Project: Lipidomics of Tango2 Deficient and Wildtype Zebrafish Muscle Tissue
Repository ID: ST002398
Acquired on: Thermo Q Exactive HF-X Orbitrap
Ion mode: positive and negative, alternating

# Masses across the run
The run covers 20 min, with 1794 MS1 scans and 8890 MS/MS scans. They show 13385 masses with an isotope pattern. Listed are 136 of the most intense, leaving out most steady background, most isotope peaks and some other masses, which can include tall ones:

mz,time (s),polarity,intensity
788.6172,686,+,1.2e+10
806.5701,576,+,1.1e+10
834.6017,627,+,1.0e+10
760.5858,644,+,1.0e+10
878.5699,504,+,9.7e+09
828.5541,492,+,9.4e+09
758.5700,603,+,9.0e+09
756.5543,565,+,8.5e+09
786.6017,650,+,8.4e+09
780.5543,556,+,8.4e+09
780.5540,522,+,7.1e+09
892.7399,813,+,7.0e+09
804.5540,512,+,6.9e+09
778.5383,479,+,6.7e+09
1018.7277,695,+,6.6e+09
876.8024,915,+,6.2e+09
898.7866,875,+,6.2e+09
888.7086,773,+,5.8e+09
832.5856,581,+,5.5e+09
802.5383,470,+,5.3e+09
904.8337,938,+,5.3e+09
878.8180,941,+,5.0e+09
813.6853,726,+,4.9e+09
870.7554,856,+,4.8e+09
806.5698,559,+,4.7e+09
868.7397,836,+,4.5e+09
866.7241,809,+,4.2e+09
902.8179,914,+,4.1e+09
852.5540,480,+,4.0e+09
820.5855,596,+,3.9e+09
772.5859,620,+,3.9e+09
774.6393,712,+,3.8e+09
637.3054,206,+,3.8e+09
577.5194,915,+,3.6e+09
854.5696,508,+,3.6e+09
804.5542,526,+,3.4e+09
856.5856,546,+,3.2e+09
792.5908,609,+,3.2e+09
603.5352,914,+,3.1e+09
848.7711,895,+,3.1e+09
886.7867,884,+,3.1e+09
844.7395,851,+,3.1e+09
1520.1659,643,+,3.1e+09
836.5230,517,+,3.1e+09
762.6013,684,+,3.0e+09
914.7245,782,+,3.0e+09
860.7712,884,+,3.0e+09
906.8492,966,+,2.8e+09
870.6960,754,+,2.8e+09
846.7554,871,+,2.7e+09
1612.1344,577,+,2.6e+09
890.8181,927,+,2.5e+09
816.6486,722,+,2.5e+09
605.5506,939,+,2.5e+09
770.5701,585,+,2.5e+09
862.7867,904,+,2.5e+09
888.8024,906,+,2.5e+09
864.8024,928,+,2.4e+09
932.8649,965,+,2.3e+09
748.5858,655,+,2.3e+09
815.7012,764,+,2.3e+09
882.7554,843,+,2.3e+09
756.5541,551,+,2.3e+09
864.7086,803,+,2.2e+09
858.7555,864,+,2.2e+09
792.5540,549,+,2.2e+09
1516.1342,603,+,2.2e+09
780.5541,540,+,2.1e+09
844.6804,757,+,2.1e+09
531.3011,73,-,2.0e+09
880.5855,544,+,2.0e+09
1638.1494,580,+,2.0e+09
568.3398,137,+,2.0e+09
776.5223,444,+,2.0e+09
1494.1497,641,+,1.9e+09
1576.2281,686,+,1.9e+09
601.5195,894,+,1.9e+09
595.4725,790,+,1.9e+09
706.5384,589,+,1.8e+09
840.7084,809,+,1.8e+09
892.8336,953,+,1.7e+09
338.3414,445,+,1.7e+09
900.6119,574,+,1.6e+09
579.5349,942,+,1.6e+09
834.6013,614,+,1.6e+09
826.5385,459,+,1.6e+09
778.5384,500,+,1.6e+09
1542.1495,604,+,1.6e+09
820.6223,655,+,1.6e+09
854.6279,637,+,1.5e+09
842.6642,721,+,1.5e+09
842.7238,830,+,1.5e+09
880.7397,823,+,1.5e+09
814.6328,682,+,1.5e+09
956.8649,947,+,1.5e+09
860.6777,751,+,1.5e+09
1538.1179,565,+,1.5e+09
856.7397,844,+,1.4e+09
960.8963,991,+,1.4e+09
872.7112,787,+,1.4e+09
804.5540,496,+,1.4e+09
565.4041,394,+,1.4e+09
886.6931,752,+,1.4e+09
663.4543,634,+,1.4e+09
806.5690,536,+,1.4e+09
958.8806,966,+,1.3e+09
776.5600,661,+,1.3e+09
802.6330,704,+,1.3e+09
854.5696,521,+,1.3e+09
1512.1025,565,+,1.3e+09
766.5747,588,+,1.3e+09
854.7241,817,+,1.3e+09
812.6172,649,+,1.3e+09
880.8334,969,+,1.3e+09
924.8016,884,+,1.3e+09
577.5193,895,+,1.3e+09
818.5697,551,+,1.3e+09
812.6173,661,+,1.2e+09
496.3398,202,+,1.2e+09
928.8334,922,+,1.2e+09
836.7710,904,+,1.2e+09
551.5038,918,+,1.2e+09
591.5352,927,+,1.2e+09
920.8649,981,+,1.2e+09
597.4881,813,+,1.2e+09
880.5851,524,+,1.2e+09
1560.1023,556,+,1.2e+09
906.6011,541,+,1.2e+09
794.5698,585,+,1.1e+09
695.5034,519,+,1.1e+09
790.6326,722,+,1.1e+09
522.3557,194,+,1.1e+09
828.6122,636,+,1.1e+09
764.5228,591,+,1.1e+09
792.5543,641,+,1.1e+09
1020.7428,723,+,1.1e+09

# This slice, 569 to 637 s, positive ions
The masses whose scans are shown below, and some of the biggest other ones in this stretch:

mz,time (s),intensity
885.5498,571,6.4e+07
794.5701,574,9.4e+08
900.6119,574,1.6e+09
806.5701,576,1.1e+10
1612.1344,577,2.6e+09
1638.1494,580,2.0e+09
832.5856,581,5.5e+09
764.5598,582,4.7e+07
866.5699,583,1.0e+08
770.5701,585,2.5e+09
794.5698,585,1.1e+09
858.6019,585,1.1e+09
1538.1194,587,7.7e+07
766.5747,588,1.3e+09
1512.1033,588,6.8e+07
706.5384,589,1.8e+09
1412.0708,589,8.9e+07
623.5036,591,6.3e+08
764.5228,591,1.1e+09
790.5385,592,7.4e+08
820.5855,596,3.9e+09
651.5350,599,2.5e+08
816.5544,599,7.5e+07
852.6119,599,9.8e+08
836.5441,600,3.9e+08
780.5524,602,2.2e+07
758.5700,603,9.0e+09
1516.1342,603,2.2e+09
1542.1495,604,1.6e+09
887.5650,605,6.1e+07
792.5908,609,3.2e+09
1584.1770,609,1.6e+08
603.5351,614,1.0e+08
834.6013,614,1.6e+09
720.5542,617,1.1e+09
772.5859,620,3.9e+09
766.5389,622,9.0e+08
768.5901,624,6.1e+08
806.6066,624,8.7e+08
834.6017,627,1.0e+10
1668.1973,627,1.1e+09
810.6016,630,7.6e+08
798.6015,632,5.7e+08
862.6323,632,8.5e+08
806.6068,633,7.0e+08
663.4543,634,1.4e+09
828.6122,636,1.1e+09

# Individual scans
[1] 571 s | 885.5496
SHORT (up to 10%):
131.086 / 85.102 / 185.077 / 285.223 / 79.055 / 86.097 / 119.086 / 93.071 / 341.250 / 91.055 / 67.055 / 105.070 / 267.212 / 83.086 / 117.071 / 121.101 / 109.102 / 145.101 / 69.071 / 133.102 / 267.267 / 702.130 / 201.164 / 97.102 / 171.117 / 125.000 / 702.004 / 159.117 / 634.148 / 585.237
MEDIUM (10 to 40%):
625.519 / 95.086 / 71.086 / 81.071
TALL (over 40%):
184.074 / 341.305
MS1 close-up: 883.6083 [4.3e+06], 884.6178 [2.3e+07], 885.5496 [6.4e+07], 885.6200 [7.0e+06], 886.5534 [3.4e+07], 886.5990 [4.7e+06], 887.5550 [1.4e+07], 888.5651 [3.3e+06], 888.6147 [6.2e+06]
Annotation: Low-mass fragments fit 145.101 C11H13+, 131.086 C10H11+, 121.101 C9H13+, 119.086 C9H11+, 117.071 C9H9+, 109.102 C8H13+, 105.070 C8H9+, 95.086 C7H11+, 93.071 C7H9+, 91.055 C7H7+, 86.097 C5H12N+, 85.102 C6H13+, 83.086 C6H11+, 81.071 C6H9+, 79.055 C6H7+, 71.086 C5H11+, 67.055 C5H7+. Formula: undetermined. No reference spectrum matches.

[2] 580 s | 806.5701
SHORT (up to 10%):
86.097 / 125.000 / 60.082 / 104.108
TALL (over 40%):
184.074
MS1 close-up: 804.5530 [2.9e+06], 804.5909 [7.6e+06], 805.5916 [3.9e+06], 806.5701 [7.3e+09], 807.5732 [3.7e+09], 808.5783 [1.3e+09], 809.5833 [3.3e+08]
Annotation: Lipid: PC 38:6 (C46H80NO8P, [M+H]+).
Annotated peaks: 86.097 C5H12N+; 184.074 C5H15NO4P+

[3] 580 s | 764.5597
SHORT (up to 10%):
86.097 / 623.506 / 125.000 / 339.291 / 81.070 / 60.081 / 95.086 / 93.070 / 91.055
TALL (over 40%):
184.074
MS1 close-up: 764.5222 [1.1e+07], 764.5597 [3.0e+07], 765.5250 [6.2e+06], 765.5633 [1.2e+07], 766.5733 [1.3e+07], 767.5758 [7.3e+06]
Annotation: Level 3: PC O-36:6 | C44H78NO7P | [M+H]+.
Annotated peaks: 86.097 C5H12N+; 184.074 C5H15NO4P+

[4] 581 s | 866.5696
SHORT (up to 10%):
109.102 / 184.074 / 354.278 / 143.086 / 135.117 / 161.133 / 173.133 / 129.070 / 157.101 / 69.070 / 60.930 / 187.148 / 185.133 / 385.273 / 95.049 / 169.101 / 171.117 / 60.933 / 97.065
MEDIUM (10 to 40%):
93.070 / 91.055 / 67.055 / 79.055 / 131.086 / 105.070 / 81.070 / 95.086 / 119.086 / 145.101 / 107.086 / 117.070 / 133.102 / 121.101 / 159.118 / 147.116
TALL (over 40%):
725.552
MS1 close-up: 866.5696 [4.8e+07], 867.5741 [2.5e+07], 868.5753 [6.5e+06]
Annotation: The ion is C51H81NO8P+. Class: Glycerophospholipids.
Annotated peaks: 67.055 C5H7+; 69.070 C5H9+; 79.055 C6H7+; 81.070 C6H9+; 91.055 C7H7+; 93.070 C7H9+; 95.049 C6H7O+; 95.086 C7H11+; 105.070 C8H9+; 107.086 C8H11+; 109.102 C8H13+; 117.070 C9H9+; 119.086 C9H11+; 121.101 C9H13+; 129.070 C10H9+; 131.086 C10H11+; 133.102 C10H13+; 135.117 C10H15+; 143.086 C11H11+; 145.101 C11H13+; 159.118 C12H15+; 161.133 C12H17+; 169.101 C13H13+; 173.133 C13H17+; 184.074 C5H15NO4P+; 185.133 C14H17+; 187.148 C14H19+; 354.278 C17H41NO4P+; 385.273 C18H42O6P+

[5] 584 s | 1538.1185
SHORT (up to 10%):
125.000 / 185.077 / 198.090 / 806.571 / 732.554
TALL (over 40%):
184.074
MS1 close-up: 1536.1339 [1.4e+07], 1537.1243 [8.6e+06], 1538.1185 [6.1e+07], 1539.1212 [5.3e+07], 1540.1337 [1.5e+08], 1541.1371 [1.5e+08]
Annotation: Probably PC 34:2, C42H80NO8P, as [2M+Na]+. Another ion of the same compound would help confirm this.

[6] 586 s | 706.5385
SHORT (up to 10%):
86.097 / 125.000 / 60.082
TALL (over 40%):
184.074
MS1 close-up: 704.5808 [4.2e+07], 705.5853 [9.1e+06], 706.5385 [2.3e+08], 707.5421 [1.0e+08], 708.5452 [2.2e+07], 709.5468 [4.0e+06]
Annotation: [M+H]+ of PC 30:0, C38H76NO8P.
Annotated peaks: 86.097 C5H12N+; 184.074 C5H15NO4P+

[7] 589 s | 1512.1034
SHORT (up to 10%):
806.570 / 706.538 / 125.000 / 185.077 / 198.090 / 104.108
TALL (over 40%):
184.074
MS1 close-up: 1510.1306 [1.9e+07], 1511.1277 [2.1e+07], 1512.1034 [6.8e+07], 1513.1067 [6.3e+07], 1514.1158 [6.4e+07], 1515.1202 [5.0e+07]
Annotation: Tentatively PE-NMe(16:0/20:3(8Z,11Z,14Z)), CCCCCC=CCC=CCC=CCCCCCCC(=O)OC(COC(=O)CCCCCCCCCCCCCCC)COP(=O)(O)OCCNC or a related isomer (C42H78NO8P, [2M+H]+). Class: Glycerophospholipids. Another ion of the same compound would help confirm this.
Annotated peaks: 184.074 C5H15NO4P+

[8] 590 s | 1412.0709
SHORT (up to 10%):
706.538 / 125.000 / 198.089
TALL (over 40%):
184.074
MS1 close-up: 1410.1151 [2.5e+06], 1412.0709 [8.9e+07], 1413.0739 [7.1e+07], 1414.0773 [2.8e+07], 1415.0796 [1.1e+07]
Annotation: Comes out with scan 6, and the two masses fit one molecule, C38H76NO8P, as [M+H]+ there and [2M+H]+ here. The ion is then C76H153N2O16P2+.
Annotated peaks: 184.074 C5H15NO4P+

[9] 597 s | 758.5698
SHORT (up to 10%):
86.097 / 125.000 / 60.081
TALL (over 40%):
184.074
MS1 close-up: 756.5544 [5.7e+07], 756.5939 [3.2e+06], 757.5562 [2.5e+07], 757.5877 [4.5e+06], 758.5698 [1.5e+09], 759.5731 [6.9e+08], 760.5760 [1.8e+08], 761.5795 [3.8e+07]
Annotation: Probably PC 34:2, C42H80NO8P, as [M+H]+.
Annotated peaks: 86.097 C5H12N+; 184.074 C5H15NO4P+

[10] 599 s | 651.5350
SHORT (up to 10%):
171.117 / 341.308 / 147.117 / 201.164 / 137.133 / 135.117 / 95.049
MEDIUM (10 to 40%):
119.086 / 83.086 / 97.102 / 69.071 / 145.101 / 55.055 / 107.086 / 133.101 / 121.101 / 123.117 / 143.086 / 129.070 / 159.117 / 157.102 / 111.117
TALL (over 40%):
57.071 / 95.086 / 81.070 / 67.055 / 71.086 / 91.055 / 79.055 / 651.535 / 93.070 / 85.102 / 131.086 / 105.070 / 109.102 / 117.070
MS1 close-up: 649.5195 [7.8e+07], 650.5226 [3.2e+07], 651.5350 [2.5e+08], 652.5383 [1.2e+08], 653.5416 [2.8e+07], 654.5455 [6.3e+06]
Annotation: Tentative composition C43H71O4+.
Annotated peaks: 55.055 C4H7+; 57.071 C4H9+; 67.055 C5H7+; 69.071 C5H9+; 71.086 C5H11+; 79.055 C6H7+; 81.070 C6H9+; 83.086 C6H11+; 85.102 C6H13+; 91.055 C7H7+; 93.070 C7H9+; 95.049 C6H7O+; 95.086 C7H11+; 97.102 C7H13+; 105.070 C8H9+; 107.086 C8H11+; 109.102 C8H13+; 111.117 C8H15+; 117.070 C9H9+; 119.086 C9H11+; 121.101 C9H13+; 123.117 C9H15+; 129.070 C10H9+; 131.086 C10H11+; 133.101 C10H13+; 135.117 C10H15+; 137.133 C10H17+; 143.086 C11H11+; 145.101 C11H13+; 147.117 C11H15+; 157.102 C12H13+; 159.117 C12H15+; 171.117 C13H15+; 201.164 C15H21+; 341.308 C21H41O3+; 651.535 precursor

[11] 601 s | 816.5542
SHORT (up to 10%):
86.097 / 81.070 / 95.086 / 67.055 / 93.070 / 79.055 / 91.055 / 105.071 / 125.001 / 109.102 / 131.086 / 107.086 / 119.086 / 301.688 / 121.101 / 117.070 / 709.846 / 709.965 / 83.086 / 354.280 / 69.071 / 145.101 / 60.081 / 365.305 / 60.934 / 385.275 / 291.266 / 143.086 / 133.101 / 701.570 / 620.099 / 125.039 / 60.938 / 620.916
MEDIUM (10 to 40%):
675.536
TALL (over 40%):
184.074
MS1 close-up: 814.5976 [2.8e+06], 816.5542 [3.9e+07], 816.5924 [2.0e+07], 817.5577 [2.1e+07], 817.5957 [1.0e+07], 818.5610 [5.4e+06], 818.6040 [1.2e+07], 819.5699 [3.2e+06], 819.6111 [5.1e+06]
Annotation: The ion is C47H79NO8P+. Class: Glycerophospholipids. This scan alone may not settle the call.
Annotated peaks: 67.055 C5H7+; 79.055 C6H7+; 81.070 C6H9+; 86.097 C5H12N+; 91.055 C7H7+; 93.070 C7H9+; 95.086 C7H11+; 184.074 C5H15NO4P+

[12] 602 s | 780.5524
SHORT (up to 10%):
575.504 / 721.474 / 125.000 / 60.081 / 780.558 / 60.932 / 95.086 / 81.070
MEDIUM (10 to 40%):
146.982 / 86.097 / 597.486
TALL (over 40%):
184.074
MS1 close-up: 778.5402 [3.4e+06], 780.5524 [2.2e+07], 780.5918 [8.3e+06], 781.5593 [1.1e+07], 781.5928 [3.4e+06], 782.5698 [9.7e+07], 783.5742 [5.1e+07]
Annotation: Tentative composition C42H80NNaO8P+. Class: Glycerophospholipids.
Annotated peaks: 86.097 C5H12N+; 146.982 C2H5NaO4P+; 780.558 precursor

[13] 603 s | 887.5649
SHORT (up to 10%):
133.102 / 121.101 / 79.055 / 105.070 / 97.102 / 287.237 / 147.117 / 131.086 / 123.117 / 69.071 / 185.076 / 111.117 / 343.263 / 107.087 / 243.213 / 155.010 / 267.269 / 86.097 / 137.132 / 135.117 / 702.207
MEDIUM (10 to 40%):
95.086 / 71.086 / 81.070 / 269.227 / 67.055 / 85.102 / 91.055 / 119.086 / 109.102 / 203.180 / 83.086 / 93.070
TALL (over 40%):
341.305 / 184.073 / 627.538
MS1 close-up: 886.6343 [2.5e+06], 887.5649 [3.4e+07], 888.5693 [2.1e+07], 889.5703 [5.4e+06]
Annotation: Low-mass fragments fit 147.117 C11H15+, 133.102 C10H13+, 131.086 C10H11+, 123.117 C9H15+, 121.101 C9H13+, 119.086 C9H11+, 111.117 C8H15+, 109.102 C8H13+, 107.087 C8H11+, 105.070 C8H9+, 97.102 C7H13+, 95.086 C7H11+, 93.070 C7H9+, 91.055 C7H7+, 85.102 C6H13+, 83.086 C6H11+, 81.070 C6H9+, 79.055 C6H7+, 71.086 C5H11+, 69.071 C5H9+, 67.055 C5H7+. Formula: undetermined. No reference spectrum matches.

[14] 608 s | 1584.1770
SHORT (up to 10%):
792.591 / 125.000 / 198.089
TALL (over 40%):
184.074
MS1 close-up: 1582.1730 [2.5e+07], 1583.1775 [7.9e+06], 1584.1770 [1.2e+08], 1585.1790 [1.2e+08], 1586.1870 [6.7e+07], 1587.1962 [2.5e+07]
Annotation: Probably PC O-38:6, C46H82NO7P, as [2M+H]+. Another ion of the same compound would help confirm this.
Annotated peaks: 184.074 C5H15NO4P+

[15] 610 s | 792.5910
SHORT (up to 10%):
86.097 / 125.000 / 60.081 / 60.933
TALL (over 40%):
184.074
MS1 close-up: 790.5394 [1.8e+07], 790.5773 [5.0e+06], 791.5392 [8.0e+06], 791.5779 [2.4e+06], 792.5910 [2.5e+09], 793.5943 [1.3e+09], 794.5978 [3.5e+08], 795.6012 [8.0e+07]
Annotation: Appears at about the same time as scan 14, and the two masses fit one molecule, C46H82NO7P, as [2M+H]+ there and [M+H]+ here. [M+H]+ of PC O-38:6, C46H82NO7P (rule-based lipid annotation).
Annotated peaks: 86.097 C5H12N+; 184.074 C5H15NO4P+

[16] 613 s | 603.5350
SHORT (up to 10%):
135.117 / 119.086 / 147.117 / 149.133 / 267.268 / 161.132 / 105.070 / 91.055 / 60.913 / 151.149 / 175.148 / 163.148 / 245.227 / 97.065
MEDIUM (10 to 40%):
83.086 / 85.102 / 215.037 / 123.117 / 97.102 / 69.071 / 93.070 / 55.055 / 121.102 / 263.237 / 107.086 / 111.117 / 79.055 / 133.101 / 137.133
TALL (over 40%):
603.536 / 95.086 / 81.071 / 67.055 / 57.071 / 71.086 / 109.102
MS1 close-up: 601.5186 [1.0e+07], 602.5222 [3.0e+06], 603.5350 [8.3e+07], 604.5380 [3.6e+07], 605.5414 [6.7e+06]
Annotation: C39H71O4+; most likely C39H72O5 as [M+H-H2O]+. No structure assigned. Class: Glycerolipids.
Annotated peaks: 55.055 C4H7+; 57.071 C4H9+; 67.055 C5H7+; 69.071 C5H9+; 71.086 C5H11+; 79.055 C6H7+; 81.071 C6H9+; 83.086 C6H11+; 85.102 C6H13+; 91.055 C7H7+; 93.070 C7H9+; 95.086 C7H11+; 97.102 C7H13+; 105.070 C8H9+; 107.086 C8H11+; 109.102 C8H13+; 111.117 C8H15+; 119.086 C9H11+; 121.102 C9H13+; 123.117 C9H15+; 133.101 C10H13+; 135.117 C10H15+; 137.133 C10H17+; 147.117 C11H15+; 149.133 C11H17+; 151.149 C11H19+; 161.132 C12H17+; 163.148 C12H19+; 175.148 C13H19+; 603.536 precursor

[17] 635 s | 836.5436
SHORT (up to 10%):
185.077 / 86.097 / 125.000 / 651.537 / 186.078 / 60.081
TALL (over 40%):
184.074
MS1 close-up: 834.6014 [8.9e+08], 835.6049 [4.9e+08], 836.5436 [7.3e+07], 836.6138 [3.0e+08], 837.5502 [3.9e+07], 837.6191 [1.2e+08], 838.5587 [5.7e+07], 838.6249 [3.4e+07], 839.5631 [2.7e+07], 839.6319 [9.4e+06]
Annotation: C46H79NO10P+; most likely C46H78NO10P as [M+H]+. No structure assigned. Class: Glycerophospholipids. This scan alone may not settle the call. The spectrum may be mixed.
Annotated peaks: 86.097 C5H12N+; 184.074 C5H15NO4P+

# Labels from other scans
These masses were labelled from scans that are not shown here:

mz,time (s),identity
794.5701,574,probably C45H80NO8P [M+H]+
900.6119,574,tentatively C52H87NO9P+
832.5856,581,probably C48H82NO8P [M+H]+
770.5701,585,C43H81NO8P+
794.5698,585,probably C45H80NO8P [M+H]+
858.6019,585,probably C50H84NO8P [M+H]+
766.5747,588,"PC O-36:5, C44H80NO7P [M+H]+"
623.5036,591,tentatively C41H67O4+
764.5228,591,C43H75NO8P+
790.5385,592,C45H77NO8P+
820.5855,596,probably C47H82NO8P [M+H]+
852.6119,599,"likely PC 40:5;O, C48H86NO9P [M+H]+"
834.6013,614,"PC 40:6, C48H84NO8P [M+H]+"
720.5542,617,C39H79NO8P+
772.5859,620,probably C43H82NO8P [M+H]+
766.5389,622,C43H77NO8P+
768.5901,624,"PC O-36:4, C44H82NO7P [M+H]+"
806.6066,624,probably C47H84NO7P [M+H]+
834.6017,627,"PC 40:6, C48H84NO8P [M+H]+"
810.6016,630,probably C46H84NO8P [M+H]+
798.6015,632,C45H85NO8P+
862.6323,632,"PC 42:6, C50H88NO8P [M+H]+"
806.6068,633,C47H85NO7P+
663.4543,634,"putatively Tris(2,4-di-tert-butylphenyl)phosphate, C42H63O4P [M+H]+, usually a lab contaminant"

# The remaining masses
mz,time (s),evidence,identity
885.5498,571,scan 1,unlabelled
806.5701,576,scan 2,"PC 38:6, C46H80NO8P [M+H]+"
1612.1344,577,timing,probably [2M+H]+ of the molecule that gives 806.5701 (PC 38:6)
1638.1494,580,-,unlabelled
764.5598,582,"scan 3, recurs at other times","PC O-36:6, C44H78NO7P [M+H]+ (perhaps background, or a peak's tail)"
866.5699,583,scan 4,C51H81NO8P+
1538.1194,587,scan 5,"likely PC 34:2, C42H80NO8P [2M+Na]+"
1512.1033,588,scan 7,"tentatively PE-NMe(16:0/20:3(8Z,11Z,14Z)) or an isomer, C42H78NO8P [2M+H]+"
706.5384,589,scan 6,"PC 30:0, C38H76NO8P [M+H]+"
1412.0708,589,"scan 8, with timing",probably [2M+H]+ of the molecule that gives 706.5384 (PC 30:0)
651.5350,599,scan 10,tentatively C43H71O4+
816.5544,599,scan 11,probably C47H79NO8P+
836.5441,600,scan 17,probably C46H78NO10P [M+H]+ (the spectrum may be mixed)
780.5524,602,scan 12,tentatively C42H80NNaO8P+
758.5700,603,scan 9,"likely PC 34:2, C42H80NO8P [M+H]+"
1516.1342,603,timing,probably [2M+H]+ of the molecule that gives 758.5700 (likely PC 34:2)
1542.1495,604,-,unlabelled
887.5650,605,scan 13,unlabelled
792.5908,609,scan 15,"PC O-38:6, C46H82NO7P [M+H]+"
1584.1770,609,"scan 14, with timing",probably [2M+H]+ of the molecule that gives 792.5908 (PC O-38:6)
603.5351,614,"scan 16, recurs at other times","probably C39H72O5 [M+H-H2O]+ (perhaps background, or a peak's tail)"
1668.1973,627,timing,probably [2M+H]+ of the molecule that gives 834.6017 (PC 40:6)
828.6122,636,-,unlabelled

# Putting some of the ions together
- At 576 s, 2 masses probably come from one molecule, PC 38:6 (C46H80NO8P): 806.5701 [M+H]+ and 1612.1344 [2M+H]+.
- At 589 s, 2 masses probably come from one molecule, PC 30:0 (C38H76NO8P): 706.5384 [M+H]+ and 1412.0708 [2M+H]+.
- At 603 s, 2 masses probably come from one molecule, likely PC 34:2 (C42H80NO8P): 758.5700 [M+H]+ and 1516.1342 [2M+H]+.
- At 609 s, 2 masses probably come from one molecule, PC O-38:6 (C46H82NO7P): 792.5908 [M+H]+ and 1584.1770 [2M+H]+.
- At 627 s, 2 masses probably come from one molecule, PC 40:6 (C48H84NO8P): 834.6017 [M+H]+ and 1668.1973 [2M+H]+.